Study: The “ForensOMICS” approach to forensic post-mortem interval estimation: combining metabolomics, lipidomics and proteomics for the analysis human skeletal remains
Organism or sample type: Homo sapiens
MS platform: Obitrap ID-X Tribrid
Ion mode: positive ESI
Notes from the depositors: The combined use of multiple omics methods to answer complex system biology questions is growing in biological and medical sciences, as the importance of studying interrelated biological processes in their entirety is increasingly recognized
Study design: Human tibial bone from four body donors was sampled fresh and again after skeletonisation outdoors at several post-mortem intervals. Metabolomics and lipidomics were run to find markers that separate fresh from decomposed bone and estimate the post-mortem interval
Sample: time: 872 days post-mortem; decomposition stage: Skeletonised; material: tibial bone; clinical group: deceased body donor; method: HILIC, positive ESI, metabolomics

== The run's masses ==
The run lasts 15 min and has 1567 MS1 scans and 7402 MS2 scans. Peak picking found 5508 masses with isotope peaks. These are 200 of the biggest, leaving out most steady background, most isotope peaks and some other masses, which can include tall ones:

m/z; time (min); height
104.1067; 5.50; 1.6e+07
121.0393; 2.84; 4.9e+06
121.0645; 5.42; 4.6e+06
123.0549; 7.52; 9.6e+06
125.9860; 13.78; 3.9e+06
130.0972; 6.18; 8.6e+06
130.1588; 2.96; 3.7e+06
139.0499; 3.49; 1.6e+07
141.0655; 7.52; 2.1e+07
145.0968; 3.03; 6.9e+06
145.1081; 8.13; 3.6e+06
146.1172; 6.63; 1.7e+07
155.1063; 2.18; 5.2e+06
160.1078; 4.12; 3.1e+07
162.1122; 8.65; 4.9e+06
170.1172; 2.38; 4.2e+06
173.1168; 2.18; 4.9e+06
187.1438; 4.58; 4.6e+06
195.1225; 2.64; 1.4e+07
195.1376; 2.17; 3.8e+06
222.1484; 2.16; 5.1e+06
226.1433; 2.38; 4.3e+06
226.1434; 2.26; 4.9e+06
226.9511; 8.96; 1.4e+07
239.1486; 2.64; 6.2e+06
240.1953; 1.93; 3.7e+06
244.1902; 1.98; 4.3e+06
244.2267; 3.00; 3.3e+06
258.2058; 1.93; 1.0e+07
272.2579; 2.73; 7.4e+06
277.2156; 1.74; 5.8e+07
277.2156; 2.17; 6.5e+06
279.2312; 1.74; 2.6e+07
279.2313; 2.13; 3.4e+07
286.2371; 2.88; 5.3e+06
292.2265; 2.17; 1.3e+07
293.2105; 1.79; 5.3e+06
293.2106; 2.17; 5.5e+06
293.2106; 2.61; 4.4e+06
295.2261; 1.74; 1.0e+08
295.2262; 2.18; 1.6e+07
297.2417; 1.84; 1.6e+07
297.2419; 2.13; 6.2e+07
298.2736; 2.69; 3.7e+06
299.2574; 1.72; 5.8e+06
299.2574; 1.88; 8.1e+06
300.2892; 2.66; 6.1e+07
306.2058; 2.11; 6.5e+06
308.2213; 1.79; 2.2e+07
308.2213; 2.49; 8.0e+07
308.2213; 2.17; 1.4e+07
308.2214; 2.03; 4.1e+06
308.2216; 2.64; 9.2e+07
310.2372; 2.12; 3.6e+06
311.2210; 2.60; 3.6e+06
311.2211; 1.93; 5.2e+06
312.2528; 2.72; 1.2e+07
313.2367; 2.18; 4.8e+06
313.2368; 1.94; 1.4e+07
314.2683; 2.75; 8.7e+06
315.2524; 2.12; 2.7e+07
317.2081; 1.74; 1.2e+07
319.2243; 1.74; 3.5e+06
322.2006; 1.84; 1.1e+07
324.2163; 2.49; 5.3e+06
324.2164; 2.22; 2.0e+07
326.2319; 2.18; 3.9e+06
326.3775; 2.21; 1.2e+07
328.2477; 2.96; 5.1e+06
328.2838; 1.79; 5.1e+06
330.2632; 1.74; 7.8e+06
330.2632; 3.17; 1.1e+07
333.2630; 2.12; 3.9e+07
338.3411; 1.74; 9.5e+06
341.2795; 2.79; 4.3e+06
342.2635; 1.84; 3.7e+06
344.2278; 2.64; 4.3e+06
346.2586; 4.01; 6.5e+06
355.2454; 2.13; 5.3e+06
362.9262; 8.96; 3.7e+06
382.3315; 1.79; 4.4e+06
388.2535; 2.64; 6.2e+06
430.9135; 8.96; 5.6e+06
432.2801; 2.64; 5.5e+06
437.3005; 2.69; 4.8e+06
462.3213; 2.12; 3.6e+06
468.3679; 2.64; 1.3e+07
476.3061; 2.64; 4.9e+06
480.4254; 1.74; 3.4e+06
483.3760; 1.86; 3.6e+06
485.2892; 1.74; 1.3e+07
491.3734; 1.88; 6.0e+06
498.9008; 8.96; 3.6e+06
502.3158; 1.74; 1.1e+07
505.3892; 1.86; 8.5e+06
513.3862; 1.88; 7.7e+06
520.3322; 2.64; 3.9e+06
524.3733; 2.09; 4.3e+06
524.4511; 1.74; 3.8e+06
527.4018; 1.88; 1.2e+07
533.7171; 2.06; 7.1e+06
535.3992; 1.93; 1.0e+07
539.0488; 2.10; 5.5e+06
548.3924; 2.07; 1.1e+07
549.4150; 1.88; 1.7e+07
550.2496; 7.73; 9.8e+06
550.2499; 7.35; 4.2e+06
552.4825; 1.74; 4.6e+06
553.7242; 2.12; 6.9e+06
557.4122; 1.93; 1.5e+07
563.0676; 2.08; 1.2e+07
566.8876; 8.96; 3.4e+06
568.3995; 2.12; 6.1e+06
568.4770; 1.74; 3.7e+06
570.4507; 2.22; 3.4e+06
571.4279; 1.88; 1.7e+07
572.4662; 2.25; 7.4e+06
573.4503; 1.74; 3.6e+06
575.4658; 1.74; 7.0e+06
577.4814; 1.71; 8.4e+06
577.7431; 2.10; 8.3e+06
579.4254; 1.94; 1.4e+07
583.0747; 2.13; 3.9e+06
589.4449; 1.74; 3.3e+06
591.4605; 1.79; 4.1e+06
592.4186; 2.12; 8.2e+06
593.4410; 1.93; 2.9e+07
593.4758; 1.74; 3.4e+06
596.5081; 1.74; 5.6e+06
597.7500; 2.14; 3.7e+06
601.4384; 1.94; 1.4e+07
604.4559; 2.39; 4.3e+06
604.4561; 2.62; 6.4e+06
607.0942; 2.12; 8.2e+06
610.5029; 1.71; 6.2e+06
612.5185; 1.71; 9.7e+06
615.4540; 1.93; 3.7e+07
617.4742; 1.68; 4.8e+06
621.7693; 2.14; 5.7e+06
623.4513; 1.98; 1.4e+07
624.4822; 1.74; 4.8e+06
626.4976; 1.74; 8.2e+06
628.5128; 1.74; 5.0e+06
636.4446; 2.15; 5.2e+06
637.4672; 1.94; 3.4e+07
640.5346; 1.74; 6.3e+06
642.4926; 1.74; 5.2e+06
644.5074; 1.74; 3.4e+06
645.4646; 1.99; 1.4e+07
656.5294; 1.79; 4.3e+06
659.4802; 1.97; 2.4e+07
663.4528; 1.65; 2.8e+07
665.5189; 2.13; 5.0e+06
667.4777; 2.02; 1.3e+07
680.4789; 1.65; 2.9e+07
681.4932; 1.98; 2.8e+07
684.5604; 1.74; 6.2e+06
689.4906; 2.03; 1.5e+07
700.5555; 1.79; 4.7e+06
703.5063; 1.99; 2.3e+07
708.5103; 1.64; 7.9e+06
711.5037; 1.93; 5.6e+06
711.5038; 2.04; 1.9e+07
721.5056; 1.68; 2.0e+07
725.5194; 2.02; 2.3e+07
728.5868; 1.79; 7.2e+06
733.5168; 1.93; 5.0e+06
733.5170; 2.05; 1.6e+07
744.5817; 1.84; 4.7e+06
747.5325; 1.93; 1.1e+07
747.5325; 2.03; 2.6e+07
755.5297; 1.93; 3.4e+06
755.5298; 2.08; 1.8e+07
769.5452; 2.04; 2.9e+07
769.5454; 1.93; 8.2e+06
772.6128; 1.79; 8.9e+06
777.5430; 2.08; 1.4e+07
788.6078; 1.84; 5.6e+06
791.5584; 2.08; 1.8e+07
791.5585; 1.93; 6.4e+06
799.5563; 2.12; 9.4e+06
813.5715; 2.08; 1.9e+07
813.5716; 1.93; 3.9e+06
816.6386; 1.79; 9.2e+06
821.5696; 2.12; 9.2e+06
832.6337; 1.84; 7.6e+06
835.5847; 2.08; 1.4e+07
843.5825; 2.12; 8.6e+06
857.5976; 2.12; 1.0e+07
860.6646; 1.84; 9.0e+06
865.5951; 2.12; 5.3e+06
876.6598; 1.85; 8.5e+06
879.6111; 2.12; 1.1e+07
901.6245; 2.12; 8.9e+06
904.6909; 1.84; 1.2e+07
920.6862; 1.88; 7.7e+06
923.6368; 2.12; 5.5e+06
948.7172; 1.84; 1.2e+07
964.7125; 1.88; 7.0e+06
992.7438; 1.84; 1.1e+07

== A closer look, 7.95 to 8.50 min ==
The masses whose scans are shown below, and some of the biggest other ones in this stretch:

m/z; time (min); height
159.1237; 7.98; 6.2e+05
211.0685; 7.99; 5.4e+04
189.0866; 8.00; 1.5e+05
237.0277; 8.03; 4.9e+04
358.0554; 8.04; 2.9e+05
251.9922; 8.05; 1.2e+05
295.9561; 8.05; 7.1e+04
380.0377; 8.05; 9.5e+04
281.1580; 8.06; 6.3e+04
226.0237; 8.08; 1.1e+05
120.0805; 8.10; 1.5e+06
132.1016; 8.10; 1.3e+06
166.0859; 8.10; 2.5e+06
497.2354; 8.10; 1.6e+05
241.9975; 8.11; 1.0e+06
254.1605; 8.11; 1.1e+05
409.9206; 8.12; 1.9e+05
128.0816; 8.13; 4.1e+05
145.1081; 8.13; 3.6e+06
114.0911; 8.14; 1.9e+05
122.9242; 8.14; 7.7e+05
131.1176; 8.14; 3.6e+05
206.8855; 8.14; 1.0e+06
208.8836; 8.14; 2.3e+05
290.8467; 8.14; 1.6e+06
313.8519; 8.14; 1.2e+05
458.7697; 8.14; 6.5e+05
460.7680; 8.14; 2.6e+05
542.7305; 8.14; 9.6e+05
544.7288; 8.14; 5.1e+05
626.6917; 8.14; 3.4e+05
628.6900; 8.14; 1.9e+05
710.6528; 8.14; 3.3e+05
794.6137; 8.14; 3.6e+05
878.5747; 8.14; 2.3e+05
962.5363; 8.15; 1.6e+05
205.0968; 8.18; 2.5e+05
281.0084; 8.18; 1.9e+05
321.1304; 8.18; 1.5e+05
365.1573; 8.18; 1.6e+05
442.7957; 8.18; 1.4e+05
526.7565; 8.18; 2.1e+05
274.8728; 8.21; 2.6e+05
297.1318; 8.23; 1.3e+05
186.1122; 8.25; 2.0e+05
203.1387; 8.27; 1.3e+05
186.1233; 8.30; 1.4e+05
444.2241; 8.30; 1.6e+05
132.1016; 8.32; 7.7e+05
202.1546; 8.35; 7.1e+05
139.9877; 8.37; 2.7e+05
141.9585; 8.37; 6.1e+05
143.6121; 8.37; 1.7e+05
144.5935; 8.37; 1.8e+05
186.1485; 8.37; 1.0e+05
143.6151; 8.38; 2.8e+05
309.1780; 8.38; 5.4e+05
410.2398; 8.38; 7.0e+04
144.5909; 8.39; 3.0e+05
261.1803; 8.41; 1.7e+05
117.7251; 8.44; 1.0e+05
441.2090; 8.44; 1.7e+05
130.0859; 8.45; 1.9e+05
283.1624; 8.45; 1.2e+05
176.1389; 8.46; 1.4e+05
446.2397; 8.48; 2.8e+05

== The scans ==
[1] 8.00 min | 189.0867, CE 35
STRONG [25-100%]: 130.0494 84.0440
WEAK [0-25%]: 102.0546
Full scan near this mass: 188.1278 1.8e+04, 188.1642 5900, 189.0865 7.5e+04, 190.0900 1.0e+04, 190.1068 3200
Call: Aceglutamide, C7H12N2O4, [M+H]+, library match (level 2). SMILES C(CC(N)=O)C(NC(C)=O)C(=O)O. Compound class: Organic acids and derivatives / Carboxylic acids and derivatives.
Peak formulas, by exact mass:
- 84.0440 C4H6NO+
- 102.0546 C4H8NO2+
- 130.0494 C5H8NO3+

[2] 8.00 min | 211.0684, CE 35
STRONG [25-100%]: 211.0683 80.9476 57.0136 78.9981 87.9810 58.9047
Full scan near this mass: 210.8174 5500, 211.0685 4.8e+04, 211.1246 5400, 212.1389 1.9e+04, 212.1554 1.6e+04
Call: Appears at about the same time as scan 1, and the two masses fit one molecule, C7H12N2O4, as [M+H]+ there and [M+Na]+ here. So this ion is probably C7H12N2NaO4+.

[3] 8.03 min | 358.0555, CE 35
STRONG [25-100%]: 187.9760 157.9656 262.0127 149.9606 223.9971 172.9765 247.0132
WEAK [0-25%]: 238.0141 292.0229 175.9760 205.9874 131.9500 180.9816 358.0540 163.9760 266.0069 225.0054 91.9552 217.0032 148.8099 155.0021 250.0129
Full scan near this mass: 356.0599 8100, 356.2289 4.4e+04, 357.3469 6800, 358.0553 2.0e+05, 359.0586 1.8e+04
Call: Likely inorganic or metal-containing ion. (p = 0.80)

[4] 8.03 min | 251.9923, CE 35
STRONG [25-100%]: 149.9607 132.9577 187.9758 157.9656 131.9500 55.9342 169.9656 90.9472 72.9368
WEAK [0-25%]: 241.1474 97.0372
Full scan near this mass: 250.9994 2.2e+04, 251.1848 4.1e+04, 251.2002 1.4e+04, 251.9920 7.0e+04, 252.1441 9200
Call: Likely inorganic or metal-containing ion. (p = 0.80)

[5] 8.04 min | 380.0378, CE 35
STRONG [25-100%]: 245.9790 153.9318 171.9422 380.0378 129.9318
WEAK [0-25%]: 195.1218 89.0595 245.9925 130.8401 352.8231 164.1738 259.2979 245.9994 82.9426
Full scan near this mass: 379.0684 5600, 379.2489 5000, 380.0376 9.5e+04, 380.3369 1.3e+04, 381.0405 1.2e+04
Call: Likely inorganic or metal-containing ion. (p = 0.80)

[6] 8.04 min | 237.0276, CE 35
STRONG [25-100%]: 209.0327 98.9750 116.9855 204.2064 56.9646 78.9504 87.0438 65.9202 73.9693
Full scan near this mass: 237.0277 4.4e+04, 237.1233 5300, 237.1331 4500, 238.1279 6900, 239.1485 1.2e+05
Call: Likely inorganic or metal-containing ion. (p = 0.65)

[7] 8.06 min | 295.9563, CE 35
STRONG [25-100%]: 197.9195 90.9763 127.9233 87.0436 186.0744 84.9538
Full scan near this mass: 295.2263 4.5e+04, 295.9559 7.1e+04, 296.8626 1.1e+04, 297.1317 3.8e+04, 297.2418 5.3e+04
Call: Best ion formula, uncertain: C6H8ClKNO8+. Much of the strong signal is not assigned to this ion.

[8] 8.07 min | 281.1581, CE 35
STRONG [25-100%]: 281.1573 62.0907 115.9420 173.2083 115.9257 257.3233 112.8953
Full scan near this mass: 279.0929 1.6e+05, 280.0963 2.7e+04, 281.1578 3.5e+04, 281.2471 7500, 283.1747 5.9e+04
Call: Ion formula C11H22N4NaO3+; adduct and structure open. This ion alone may not settle the call. Much of the strong signal is not assigned to this ion.

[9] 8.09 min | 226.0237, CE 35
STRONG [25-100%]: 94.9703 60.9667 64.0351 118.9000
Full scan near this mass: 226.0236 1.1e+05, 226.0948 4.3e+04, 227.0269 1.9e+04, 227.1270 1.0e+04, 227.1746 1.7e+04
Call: Likely inorganic or metal-containing ion. (p = 0.65)

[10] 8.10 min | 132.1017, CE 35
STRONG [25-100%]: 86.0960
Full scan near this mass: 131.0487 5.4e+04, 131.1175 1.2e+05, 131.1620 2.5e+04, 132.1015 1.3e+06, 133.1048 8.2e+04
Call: [M+H]+ of C6H13NO2; a weak lead is Isoleucine, CCC(C)C(N)C(=O)O or something close to it. (p = 0.53). Likely class: Carboxylic acids and derivatives.
Peak formulas, by exact mass:
- 86.0960 C5H12N+

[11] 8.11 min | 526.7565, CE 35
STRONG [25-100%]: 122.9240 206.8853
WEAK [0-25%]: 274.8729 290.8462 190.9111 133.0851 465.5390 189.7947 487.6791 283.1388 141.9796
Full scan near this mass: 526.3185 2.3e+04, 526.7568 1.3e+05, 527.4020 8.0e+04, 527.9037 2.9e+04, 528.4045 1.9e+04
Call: Likely inorganic or metal-containing ion. (p = 0.80) The spectrum may be mixed.

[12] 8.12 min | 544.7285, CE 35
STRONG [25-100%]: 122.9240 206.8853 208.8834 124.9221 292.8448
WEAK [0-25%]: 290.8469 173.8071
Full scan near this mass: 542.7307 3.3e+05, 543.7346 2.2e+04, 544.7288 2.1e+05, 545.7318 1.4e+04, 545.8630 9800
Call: Likely inorganic or metal-containing ion. (p = 0.80)

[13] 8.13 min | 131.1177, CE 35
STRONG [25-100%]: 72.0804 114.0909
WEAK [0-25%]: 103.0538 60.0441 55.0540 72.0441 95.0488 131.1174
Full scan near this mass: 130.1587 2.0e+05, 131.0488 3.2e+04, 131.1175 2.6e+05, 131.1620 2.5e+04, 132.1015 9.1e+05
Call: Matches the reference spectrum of N-acetylputrescine. Formula C6H14N2O, ion [M+H]+, structure CC(=O)NCCCCN. Compound class: Carboximidic acids and derivatives.
Peak formulas, by exact mass:
- 55.0540 C4H7+
- 60.0441 C2H6NO+
- 72.0441 C3H6NO+
- 72.0804 C4H10N+
- 114.0909 C6H12NO+
- 131.1174 precursor

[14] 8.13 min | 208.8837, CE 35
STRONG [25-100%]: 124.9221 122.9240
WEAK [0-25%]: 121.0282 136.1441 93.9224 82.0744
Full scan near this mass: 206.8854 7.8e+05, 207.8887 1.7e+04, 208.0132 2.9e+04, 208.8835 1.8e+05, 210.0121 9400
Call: Likely inorganic or metal-containing ion. (p = 0.65)

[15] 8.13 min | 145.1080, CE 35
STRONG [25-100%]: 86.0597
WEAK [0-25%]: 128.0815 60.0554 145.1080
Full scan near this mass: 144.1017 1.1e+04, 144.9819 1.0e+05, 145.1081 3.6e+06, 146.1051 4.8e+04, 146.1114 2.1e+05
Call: [M+H]+ of C5H12N4O, probably 4-guanidinobutanamide, NC(=O)CCCN=C(N)N. (p = 0.82).
Structure candidates for C5H12N4O [M+H]+, most likely first:
- 4-guanidinobutanamide, NC(=O)CCCN=C(N)N (0.82)
- something else (0.18)
Peak formulas, by exact mass:
- 86.0597 C4H8NO+
- 128.0815 C5H10N3O+
- 145.1080 precursor

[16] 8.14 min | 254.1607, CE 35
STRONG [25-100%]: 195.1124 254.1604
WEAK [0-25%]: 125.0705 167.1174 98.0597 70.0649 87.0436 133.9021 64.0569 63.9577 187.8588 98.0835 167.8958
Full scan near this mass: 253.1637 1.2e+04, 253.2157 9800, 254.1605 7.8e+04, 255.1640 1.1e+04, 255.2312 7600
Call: [M+H]+ of C11H19N5O2; a weak lead is Verpacamide A, NC(N)=NCCCC1NC(=O)C2CCCN2C1=O or something close to it. (p = 0.65). Likely class: Carboxylic acids and derivatives.
Peak formulas, by exact mass:
- 70.0649 C4H8N+
- 87.0436 C4H7O2+
- 98.0597 C5H8NO+
- 125.0705 C6H9N2O+
- 167.1174 C9H15N2O+
- 195.1124 C10H15N2O2+
- 254.1604 precursor

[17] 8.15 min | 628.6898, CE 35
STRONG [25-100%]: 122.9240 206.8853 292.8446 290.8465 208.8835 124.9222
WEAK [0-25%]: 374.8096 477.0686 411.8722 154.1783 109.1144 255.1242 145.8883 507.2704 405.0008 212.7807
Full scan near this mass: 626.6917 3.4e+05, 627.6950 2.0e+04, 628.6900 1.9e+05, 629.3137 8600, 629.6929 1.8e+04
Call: Likely inorganic or metal-containing ion. (p = 0.80)

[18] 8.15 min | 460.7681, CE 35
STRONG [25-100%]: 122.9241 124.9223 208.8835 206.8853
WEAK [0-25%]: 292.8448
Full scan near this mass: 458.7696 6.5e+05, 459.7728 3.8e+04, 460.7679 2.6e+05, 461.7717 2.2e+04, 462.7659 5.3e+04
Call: Likely inorganic or metal-containing ion. (p = 0.80)

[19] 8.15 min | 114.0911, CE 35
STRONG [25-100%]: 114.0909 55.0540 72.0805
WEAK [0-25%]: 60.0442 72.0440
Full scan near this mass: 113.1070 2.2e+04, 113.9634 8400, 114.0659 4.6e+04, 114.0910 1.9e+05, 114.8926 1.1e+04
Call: Likely formula C6H11NO ([M+H]+, ion C6H12NO+). (p = 0.90).
Structure candidates for C6H11NO [M+H]+, most likely first:
- N-(cyclopropylmethyl)acetamide, CC(=O)NCC1CC1 (0.14)
- N-cyclobutylacetamide, CC(=O)NC1CCC1 (0.08)
- N-[(E)-but-2-enyl]acetamide, CC=CCNC(C)=O (0.07)
- 2-(cyclopropylmethylamino)acetaldehyde, O=CCNCC1CC1 (0.04)
- something else (0.67)
Peak formulas, by exact mass:
- 55.0540 C4H7+
- 60.0442 C2H6NO+
- 72.0440 C3H6NO+
- 72.0805 C4H10N+
- 114.0909 precursor

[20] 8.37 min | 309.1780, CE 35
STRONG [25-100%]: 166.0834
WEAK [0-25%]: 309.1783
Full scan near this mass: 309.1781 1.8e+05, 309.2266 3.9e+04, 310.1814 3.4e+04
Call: Ion formula C14H26N2NaO4+; adduct and structure open. This ion alone may not settle the call. (p = 0.91).
Peak formulas, by exact mass:
- 166.0834 C7H13NNaO2+
- 309.1783 precursor

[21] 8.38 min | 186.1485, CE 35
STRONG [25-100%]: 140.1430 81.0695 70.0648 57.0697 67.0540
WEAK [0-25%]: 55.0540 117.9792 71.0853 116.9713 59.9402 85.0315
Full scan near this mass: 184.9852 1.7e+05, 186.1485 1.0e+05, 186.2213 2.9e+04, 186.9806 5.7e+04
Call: Ion formula C10H20NO2+; adduct and structure open. (p = 0.99).
Peak formulas, by exact mass:
- 55.0540 C4H7+
- 57.0697 C4H9+
- 67.0540 C5H7+
- 70.0648 C4H8N+
- 71.0853 C5H11+
- 81.0695 C6H9+
- 140.1430 C9H18N+

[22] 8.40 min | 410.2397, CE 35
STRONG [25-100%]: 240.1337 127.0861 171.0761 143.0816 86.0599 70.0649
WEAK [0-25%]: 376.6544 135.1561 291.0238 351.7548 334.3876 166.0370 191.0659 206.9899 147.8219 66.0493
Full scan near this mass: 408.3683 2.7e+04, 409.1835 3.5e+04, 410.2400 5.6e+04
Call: Unassigned.

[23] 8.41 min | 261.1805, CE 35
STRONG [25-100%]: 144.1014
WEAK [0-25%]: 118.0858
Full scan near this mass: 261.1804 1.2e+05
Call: Ion formula C12H25N2O4+; adduct and structure open. (p = 0.95).
Peak formulas, by exact mass:
- 118.0858 C5H12NO2+
- 144.1014 C7H14NO2+

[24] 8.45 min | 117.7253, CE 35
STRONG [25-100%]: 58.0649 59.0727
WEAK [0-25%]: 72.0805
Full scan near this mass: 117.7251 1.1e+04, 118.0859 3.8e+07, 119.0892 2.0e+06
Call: No confident match or formula. The spectrum may be mixed.

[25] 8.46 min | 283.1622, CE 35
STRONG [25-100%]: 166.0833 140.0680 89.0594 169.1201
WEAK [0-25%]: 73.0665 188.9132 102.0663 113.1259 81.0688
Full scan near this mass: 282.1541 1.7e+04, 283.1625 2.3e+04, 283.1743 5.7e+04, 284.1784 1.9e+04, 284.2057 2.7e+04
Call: Ion formula C12H24N2NaO4+; adduct and structure open. This ion alone may not settle the call. (p = 0.94).
Peak formulas, by exact mass:
- 81.0688 C6H9+
- 89.0594 C4H9O2+
- 140.0680 C5H11NNaO2+
- 166.0833 C7H13NNaO2+
- 169.1201 C8H18NaO2+

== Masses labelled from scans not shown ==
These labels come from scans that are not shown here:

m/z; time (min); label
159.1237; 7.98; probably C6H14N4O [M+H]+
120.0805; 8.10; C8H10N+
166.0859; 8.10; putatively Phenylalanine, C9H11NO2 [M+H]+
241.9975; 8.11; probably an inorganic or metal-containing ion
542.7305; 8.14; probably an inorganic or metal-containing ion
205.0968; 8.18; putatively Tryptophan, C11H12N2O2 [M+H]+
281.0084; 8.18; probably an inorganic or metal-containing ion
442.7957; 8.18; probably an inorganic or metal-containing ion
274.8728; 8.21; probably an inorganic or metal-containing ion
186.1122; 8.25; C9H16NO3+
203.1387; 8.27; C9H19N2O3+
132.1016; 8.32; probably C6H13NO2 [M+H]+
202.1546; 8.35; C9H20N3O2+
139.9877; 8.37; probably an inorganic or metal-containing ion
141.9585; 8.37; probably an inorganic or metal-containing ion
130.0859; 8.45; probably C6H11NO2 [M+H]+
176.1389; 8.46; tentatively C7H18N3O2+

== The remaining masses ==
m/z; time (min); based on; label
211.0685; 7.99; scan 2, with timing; probably [M+Na]+ of the molecule that gives 189.0866 (putatively Aceglutamide)
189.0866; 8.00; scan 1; putatively Aceglutamide, C7H12N2O4 [M+H]+
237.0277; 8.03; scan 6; probably an inorganic or metal-containing ion
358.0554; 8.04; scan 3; probably an inorganic or metal-containing ion
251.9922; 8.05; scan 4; probably an inorganic or metal-containing ion
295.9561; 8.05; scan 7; tentatively C6H8ClKNO8+ (the spectrum may be mixed)
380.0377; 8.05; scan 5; probably an inorganic or metal-containing ion
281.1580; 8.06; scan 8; probably C11H22N4NaO3+ (the spectrum may be mixed)
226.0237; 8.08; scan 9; probably an inorganic or metal-containing ion
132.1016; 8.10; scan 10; tentatively Isoleucine or an isomer, C6H13NO2 [M+H]+
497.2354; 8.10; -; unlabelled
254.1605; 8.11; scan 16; tentatively Verpacamide A or an isomer, C11H19N5O2 [M+H]+
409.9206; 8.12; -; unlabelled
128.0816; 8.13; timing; probably [M+H-NH3]+ of the molecule that gives 145.1081 (likely 4-guanidinobutanamide)
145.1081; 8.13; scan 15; likely 4-guanidinobutanamide, C5H12N4O [M+H]+
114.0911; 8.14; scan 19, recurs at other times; probably C6H11NO [M+H]+ (perhaps background, or a peak's tail)
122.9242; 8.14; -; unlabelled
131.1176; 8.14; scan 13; putatively N-acetylputrescine, C6H14N2O [M+H]+
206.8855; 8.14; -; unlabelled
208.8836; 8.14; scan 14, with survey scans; probably an isotope peak of 206.8855
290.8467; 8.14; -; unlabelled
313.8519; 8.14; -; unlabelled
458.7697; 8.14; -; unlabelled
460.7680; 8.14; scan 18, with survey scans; probably an isotope peak of 458.7697
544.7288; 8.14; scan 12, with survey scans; probably an isotope peak of 542.7305
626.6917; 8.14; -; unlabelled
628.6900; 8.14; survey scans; probably an isotope peak of 626.6917
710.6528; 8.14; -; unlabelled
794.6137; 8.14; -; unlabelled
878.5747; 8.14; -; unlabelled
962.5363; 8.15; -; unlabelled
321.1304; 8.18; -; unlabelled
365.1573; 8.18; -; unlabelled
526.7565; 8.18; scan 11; probably an inorganic or metal-containing ion
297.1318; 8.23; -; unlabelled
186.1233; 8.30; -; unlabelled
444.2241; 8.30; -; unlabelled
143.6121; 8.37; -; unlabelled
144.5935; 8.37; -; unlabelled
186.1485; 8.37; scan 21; C10H20NO2+
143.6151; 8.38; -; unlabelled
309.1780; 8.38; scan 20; probably C14H26N2NaO4+
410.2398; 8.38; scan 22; unlabelled
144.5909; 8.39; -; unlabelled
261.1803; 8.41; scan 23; C12H25N2O4+
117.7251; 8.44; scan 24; unlabelled
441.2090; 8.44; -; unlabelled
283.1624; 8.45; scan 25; probably C12H24N2NaO4+
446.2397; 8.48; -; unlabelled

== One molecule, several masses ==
- At 8.00 min, 2 masses probably come from one molecule, putatively Aceglutamide (C7H12N2O4): 189.0866 [M+H]+ and 211.0685 [M+Na]+.
- At 8.13 min, 2 masses probably come from one molecule, likely 4-guanidinobutanamide (C5H12N4O): 145.1081 [M+H]+ and 128.0816 [M+H-NH3]+.